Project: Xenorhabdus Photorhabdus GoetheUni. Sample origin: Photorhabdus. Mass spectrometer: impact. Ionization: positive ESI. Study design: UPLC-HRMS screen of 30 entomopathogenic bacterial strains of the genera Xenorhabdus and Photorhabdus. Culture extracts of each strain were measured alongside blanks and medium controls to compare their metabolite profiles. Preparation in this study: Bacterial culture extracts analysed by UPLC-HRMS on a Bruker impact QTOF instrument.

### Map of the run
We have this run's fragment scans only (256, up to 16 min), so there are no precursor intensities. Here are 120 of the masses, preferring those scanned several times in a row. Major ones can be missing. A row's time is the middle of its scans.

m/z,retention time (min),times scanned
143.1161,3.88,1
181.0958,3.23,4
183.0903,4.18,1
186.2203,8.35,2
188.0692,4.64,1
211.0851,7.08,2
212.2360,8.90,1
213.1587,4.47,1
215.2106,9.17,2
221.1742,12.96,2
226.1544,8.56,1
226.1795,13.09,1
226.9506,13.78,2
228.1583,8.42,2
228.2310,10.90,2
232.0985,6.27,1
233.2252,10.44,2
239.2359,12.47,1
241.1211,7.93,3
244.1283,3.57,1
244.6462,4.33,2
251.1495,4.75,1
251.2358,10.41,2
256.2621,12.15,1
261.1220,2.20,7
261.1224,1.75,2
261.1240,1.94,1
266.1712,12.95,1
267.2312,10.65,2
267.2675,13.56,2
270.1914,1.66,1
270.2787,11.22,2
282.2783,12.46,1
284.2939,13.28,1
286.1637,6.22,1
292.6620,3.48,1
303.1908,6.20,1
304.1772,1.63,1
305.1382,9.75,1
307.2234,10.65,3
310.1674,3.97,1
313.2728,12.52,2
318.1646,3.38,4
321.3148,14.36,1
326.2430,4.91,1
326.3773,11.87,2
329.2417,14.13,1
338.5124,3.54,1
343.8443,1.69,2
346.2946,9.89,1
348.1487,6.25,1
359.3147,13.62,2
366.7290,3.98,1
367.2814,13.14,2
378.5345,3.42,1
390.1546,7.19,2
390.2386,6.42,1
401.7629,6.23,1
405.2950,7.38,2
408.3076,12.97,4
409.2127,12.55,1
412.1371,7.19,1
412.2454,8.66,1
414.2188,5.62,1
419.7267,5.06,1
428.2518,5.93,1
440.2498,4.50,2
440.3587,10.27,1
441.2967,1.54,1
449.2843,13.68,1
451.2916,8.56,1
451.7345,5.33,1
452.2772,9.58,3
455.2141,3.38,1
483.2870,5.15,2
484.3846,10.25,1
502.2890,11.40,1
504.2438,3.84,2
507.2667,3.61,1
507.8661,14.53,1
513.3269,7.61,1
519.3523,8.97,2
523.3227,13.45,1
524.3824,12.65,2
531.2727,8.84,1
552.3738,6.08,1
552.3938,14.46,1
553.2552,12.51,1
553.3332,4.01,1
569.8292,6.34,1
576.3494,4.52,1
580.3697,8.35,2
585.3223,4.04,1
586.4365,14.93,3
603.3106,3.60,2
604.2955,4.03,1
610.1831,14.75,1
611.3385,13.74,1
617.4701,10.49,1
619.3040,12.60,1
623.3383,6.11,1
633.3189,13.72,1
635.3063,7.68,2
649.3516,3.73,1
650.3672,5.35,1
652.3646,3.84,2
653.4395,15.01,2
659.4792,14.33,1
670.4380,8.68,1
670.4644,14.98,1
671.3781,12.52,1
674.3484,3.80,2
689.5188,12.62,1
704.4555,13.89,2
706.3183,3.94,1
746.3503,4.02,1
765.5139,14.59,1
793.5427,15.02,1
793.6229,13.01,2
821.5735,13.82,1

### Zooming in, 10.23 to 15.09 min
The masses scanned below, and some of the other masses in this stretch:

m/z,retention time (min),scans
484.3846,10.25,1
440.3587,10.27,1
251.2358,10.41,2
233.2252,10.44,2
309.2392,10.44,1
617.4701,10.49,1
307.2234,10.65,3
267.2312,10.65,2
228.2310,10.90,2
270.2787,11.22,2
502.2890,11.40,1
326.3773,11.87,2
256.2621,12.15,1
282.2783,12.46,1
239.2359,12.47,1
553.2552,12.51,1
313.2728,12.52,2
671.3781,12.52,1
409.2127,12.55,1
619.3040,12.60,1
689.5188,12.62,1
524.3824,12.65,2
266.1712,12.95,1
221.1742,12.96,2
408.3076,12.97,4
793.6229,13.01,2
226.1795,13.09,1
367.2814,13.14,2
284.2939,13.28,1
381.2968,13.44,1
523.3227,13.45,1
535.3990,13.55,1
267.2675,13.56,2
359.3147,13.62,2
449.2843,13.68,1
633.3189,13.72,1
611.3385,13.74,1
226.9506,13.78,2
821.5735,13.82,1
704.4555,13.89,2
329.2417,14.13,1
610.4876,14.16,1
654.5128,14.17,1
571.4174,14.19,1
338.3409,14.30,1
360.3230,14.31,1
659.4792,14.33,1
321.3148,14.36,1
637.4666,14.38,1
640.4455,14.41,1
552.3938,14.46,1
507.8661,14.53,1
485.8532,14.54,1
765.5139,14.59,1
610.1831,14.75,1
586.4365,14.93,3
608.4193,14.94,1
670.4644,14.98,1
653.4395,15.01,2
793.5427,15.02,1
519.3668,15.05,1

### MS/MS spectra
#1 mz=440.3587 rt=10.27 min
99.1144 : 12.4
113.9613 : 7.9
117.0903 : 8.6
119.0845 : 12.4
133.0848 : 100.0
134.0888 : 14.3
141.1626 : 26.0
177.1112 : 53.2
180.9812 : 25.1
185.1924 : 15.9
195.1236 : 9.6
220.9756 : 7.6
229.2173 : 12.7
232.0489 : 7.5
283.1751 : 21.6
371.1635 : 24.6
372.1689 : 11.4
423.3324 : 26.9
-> C22H50NO7+; most likely C22H46O7 as [M+NH4]+. No structure assigned.
Structure candidates for C22H46O7 [M+NH4]+, most likely first:
  CCCCCCCCCCOCCOCCOCCOCCOCCOCCO 48%
  CC(C)CCCCCCCOCCOCCOCCOCCOCCOCCO 5%
  not listed 47%

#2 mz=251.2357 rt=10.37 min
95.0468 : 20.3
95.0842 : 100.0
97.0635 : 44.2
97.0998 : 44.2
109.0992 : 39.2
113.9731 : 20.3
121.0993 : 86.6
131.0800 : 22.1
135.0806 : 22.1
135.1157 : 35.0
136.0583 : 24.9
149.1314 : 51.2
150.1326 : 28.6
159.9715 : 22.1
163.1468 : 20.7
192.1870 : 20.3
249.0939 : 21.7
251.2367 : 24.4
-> Tentative composition C17H31O+.

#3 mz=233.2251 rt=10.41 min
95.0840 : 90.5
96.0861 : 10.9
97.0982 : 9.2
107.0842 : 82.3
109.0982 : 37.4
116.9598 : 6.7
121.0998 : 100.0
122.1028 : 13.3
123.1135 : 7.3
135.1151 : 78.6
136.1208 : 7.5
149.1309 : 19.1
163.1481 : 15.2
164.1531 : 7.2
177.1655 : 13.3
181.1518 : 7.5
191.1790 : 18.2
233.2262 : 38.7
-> The ion is C17H29+.

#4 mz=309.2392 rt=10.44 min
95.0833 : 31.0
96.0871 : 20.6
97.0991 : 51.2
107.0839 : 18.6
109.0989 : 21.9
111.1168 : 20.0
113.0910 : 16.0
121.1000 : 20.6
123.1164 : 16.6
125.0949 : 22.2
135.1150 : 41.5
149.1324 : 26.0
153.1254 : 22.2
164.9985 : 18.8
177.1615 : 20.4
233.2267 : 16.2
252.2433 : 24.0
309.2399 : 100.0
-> Tentative composition C19H33O3+. The call may need more than this one scan.

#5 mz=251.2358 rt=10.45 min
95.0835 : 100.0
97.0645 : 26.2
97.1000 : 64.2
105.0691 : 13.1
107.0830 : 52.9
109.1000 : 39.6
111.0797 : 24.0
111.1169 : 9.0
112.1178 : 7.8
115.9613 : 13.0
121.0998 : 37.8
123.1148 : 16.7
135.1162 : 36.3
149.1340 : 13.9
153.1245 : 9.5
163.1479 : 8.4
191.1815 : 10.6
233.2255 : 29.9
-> The ion is C17H31O+.

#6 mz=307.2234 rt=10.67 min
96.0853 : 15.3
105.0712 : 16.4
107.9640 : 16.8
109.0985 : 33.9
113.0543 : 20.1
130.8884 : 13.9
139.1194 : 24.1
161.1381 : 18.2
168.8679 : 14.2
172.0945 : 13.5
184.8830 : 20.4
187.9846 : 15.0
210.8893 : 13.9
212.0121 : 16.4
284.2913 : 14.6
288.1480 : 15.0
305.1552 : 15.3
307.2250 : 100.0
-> Tentative composition C19H31O3+. The call may need more than this one scan. Much of the strong signal is not assigned to this ion.

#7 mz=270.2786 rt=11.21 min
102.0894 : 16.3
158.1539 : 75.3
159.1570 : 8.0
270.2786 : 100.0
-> C17H36NO+; most likely C17H35NO as [M+H]+. No structure assigned.
Structure candidates for C17H35NO [M+H]+, most likely first:
  N-octylnonanamide, CCCCCCCCNC(=O)CCCCCCCC 14%
  N-(2-ethylhexyl)-3,5,5-trimethylhexanamide, CCCCC(CC)CNC(=O)CC(C)CC(C)(C)C 9%
  7-methyl-N-octyloctanamide, CCCCCCCCNC(=O)CCCCCC(C)C 6%
  not listed 71%

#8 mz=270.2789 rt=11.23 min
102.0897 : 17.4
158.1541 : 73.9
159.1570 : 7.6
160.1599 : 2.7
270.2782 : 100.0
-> C17H36NO+; most likely C17H35NO as [M+H]+. No structure assigned.
Structure candidates for C17H35NO [M+H]+, most likely first:
  N-octylnonanamide, CCCCCCCCNC(=O)CCCCCCCC 14%
  N-(2-ethylhexyl)-3,5,5-trimethylhexanamide, CCCCC(CC)CNC(=O)CC(C)CC(C)(C)C 9%
  7-methyl-N-octyloctanamide, CCCCCCCCNC(=O)CCCCCC(C)C 6%
  not listed 71%

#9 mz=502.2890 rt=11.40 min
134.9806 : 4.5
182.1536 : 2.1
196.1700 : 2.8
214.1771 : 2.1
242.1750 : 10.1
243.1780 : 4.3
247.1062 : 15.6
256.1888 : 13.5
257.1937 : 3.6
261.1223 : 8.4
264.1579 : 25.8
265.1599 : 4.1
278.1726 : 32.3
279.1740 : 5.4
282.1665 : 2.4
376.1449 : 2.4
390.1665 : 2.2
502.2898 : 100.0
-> Tentative composition C27H40N3O6+.

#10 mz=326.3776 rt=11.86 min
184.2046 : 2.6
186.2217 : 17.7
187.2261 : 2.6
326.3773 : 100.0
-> [M]+ of C22H48N: Didecyl-dimethylammonium, CCCCCCCCCC[N+](C)(C)CCCCCCCCCC, or an isomer much like it. Likely class: Organonitrogen compounds.

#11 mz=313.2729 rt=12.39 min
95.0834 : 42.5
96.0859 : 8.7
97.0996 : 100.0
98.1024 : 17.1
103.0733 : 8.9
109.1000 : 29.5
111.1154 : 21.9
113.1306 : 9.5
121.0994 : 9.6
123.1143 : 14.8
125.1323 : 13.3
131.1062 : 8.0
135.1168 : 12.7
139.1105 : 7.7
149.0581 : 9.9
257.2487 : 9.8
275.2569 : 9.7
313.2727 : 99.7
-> The ion is C19H37O3+.

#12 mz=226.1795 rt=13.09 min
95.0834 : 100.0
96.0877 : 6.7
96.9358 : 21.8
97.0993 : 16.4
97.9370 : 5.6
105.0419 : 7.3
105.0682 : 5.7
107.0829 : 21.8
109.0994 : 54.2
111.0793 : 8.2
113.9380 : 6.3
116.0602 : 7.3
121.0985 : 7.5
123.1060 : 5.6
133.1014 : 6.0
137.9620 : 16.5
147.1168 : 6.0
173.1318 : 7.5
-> The ion is C13H24NO2+.

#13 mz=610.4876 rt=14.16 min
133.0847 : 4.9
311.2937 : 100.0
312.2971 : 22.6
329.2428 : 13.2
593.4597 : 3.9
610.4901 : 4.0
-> [M+NH4]+ of C32H64O9; a weak lead is CCCCCCCCCCCCCCCCCC(=O)OCCOCCOCCOCCOCCOCCOCCO or something close to it. Likely class: Fatty Acyls.

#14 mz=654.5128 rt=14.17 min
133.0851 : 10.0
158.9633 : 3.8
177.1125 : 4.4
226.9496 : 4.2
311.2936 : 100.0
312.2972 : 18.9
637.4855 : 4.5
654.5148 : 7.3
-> [M+NH4]+ of C34H68O10; probably CCCCCCCCCCCCCCCCCC(=O)OCCOCCOCCOCCOCCOCCOCCOCCO or a near isomer.

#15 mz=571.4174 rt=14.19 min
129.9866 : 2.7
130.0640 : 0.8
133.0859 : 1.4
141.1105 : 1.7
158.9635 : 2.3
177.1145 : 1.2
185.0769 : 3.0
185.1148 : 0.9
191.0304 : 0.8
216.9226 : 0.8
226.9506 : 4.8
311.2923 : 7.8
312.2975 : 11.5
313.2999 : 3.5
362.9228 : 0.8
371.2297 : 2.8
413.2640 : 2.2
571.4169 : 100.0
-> C30H60NaO8+; most likely C30H60O8 as [M+Na]+. No structure assigned.
Structure candidates for C30H60O8 [M+Na]+, most likely first:
  CCCCCCCCCCCCCCCCCC(=O)OCCOCCOCCOCCOCCOCCO 34%
  not listed 66%

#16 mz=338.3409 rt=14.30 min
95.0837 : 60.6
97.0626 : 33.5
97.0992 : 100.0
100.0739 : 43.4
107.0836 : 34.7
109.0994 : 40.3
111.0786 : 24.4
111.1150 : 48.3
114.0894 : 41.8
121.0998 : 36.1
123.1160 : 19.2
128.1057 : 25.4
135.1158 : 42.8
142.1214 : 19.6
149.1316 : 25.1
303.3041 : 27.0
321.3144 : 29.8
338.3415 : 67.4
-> [M+H]+ of C22H43NO. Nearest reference: FA 22:1 amide; the fit is partial.

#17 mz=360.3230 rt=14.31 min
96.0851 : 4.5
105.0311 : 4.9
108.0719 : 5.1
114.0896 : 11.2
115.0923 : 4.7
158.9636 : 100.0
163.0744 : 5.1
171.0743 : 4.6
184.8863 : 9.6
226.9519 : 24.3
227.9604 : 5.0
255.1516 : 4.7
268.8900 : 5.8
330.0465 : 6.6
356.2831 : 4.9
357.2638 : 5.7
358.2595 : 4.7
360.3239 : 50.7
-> Elutes with scan 16, and together they fit one molecule, C22H43NO, as [M+H]+ there and [M+Na]+ here. That would make the ion C22H43NNaO+.

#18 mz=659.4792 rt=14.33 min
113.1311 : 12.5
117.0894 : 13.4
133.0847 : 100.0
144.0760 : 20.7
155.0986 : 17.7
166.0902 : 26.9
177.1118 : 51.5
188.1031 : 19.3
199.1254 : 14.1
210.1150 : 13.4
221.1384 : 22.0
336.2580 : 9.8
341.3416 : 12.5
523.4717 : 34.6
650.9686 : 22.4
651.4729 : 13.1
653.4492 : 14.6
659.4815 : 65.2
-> By mass alone: 113.1311 C8H17+. No formula scored well. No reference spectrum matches.

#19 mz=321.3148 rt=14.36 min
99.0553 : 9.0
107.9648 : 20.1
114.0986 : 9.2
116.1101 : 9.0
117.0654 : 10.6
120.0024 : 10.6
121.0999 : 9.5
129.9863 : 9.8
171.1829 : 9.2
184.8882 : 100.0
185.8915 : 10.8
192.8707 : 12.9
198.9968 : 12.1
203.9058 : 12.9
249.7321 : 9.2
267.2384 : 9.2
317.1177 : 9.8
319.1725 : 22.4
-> Appears at about the same time as scan 16, and the two masses fit one molecule, C22H43NO, as [M+H]+ there and [M+H-NH3]+ here. So this ion is probably C22H41O+.

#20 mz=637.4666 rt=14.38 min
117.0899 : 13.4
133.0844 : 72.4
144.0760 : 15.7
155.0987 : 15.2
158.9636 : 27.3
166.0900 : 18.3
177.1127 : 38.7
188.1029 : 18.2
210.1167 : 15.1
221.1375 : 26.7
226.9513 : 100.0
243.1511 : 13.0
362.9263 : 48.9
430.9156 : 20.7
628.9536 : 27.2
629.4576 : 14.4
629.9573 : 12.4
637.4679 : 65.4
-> No formula scored well. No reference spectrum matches.

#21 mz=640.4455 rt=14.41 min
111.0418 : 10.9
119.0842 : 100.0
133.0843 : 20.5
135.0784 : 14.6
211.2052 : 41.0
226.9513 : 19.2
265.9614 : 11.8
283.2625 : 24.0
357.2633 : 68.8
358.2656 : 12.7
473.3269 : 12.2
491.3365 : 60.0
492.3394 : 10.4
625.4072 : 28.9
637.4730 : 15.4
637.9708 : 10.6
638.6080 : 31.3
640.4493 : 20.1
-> No formula scored well. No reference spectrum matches.

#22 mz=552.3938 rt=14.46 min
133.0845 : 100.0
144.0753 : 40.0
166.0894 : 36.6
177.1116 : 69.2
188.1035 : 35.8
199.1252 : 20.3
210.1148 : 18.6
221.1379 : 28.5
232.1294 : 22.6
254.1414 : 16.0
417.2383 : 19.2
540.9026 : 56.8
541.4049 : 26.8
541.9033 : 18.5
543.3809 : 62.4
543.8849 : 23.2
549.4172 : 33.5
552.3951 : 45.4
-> No formula scored well. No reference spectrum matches.

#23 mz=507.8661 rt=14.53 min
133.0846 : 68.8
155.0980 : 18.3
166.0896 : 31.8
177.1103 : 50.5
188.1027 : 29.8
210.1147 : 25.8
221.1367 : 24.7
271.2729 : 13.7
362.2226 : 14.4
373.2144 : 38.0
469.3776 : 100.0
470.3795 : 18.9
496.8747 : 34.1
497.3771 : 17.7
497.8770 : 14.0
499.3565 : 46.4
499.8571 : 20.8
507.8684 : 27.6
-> No formula scored well. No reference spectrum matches.

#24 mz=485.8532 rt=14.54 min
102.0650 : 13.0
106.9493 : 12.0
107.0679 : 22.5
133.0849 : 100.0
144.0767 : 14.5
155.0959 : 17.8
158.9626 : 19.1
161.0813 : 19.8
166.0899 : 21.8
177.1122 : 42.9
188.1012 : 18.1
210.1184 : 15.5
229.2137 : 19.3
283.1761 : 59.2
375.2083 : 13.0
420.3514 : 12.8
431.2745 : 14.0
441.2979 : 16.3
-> By mass alone: 107.0679 C4H11O3+. No formula scored well. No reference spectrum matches.

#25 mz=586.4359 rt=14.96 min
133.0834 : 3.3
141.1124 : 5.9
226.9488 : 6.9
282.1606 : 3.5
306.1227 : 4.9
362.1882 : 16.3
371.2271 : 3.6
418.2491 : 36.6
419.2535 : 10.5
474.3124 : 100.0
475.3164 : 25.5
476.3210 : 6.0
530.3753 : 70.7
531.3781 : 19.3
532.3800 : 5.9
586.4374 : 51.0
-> Neutral losses: C4H8 to 530.3753. C36H61NO3P+; most likely C36H60NO3P as [M+H]+. No structure assigned. Likely class: Benzene and substituted derivatives.
Structure candidates for C36H60NO3P [M+H]+, most likely first:
  CCCCN(CCCC)P(=O)(Oc1ccc(C(C)(C)C)cc1C(C)(C)C)Oc1ccc(C(C)(C)C)cc1C(C)(C)C (in silico) 11%
  CC(C)(C)c1cc(C(C)(C)C)c(OP(N)(=O)Oc2c(C(C)(C)C)cc(C(C)(C)C)cc2C(C)(C)C)c(C(C)(C)C)c1 (in silico) 3%
  not listed 86%

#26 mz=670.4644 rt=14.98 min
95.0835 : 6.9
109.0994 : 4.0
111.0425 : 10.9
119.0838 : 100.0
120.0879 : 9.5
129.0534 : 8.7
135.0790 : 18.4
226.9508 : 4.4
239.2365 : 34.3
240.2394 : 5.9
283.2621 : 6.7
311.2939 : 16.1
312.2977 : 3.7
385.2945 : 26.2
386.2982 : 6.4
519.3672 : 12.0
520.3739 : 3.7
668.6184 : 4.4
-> Tentative composition C40H64NO7+.

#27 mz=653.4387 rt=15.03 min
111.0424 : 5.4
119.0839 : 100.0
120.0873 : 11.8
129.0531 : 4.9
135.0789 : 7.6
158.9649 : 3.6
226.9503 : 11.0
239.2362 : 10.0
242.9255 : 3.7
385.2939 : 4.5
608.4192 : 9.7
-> Tentative composition C40H61O7+. This ion alone may not settle the call.

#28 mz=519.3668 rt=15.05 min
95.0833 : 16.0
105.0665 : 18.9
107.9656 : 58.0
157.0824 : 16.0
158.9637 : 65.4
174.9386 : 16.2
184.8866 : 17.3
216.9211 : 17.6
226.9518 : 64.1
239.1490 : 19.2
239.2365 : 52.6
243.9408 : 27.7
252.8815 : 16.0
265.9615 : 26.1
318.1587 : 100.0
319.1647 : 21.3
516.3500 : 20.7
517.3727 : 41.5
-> No formula scored well. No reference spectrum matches.

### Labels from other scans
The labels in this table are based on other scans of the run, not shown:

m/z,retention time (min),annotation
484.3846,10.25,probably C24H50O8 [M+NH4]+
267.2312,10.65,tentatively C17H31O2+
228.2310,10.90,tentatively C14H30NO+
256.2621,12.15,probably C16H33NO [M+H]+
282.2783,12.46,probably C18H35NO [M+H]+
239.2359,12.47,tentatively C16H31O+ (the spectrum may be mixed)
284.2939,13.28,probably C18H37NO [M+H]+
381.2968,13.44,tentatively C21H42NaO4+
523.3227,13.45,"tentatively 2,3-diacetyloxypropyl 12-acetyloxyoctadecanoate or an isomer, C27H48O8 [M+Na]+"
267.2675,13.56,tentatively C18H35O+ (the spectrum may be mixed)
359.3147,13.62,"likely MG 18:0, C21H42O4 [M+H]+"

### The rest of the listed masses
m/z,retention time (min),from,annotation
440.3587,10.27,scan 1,probably C22H46O7 [M+NH4]+
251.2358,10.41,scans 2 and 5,tentatively C17H31O+
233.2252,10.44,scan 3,C17H29+
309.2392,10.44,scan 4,tentatively C19H33O3+
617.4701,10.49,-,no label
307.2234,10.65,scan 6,tentatively C19H31O3+ (the spectrum may be mixed)
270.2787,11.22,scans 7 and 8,probably C17H35NO [M+H]+
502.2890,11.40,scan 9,tentatively C27H40N3O6+
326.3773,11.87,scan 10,"Didecyl-dimethylammonium or an isomer, C22H48N [M]+, usually a lab contaminant"
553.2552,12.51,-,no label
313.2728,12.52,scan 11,C19H37O3+
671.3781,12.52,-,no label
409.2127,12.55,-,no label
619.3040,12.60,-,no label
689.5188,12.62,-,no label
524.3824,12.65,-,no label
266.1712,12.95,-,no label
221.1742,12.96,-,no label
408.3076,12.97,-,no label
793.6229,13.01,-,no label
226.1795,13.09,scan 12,C13H24NO2+
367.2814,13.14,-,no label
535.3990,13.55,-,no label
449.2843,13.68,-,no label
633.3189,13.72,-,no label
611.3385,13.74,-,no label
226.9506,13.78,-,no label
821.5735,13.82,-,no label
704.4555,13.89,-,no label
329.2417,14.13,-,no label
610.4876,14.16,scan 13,"tentatively CCCCCCCCCCCCCCCCCC(=O)OCCOCCOCCOCCOCCOCCOCCO or an isomer, C32H64O9 [M+NH4]+, usually a lab contaminant"
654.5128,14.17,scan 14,"likely CCCCCCCCCCCCCCCCCC(=O)OCCOCCOCCOCCOCCOCCOCCOCCO or an isomer, C34H68O10 [M+NH4]+, usually a lab contaminant"
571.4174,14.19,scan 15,probably C30H60O8 [M+Na]+
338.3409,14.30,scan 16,"tentatively FA 22:1 amide or an isomer, C22H43NO [M+H]+, usually a lab contaminant"
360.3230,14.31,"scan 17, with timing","probably [M+Na]+ of the molecule that gives 338.3409 (tentatively FA 22:1 amide or an isomer), usually a lab contaminant"
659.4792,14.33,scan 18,no label
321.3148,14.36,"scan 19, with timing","probably [M+H-NH3]+ of the molecule that gives 338.3409 (tentatively FA 22:1 amide or an isomer), usually a lab contaminant"
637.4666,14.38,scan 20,no label
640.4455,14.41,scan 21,no label
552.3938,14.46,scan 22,no label
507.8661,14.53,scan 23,no label
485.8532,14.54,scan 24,no label
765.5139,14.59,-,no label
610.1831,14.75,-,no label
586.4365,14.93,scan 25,probably C36H60NO3P [M+H]+
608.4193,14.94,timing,probably [M+Na]+ of the molecule that gives 586.4365 (C36H60NO3P)
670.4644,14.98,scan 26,tentatively C40H64NO7+
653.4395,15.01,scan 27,tentatively C40H61O7+
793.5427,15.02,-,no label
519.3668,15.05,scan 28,no label

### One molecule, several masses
- At 14.30 min, 3 masses probably come from one molecule, tentatively FA 22:1 amide or an isomer (C22H43NO), usually a lab contaminant: 338.3409 [M+H]+, 360.3230 [M+Na]+ and 321.3148 [M+H-NH3]+.
- At 14.93 min, 2 masses probably come from one molecule, C36H60NO3P: 586.4365 [M+H]+ and 608.4193 [M+Na]+.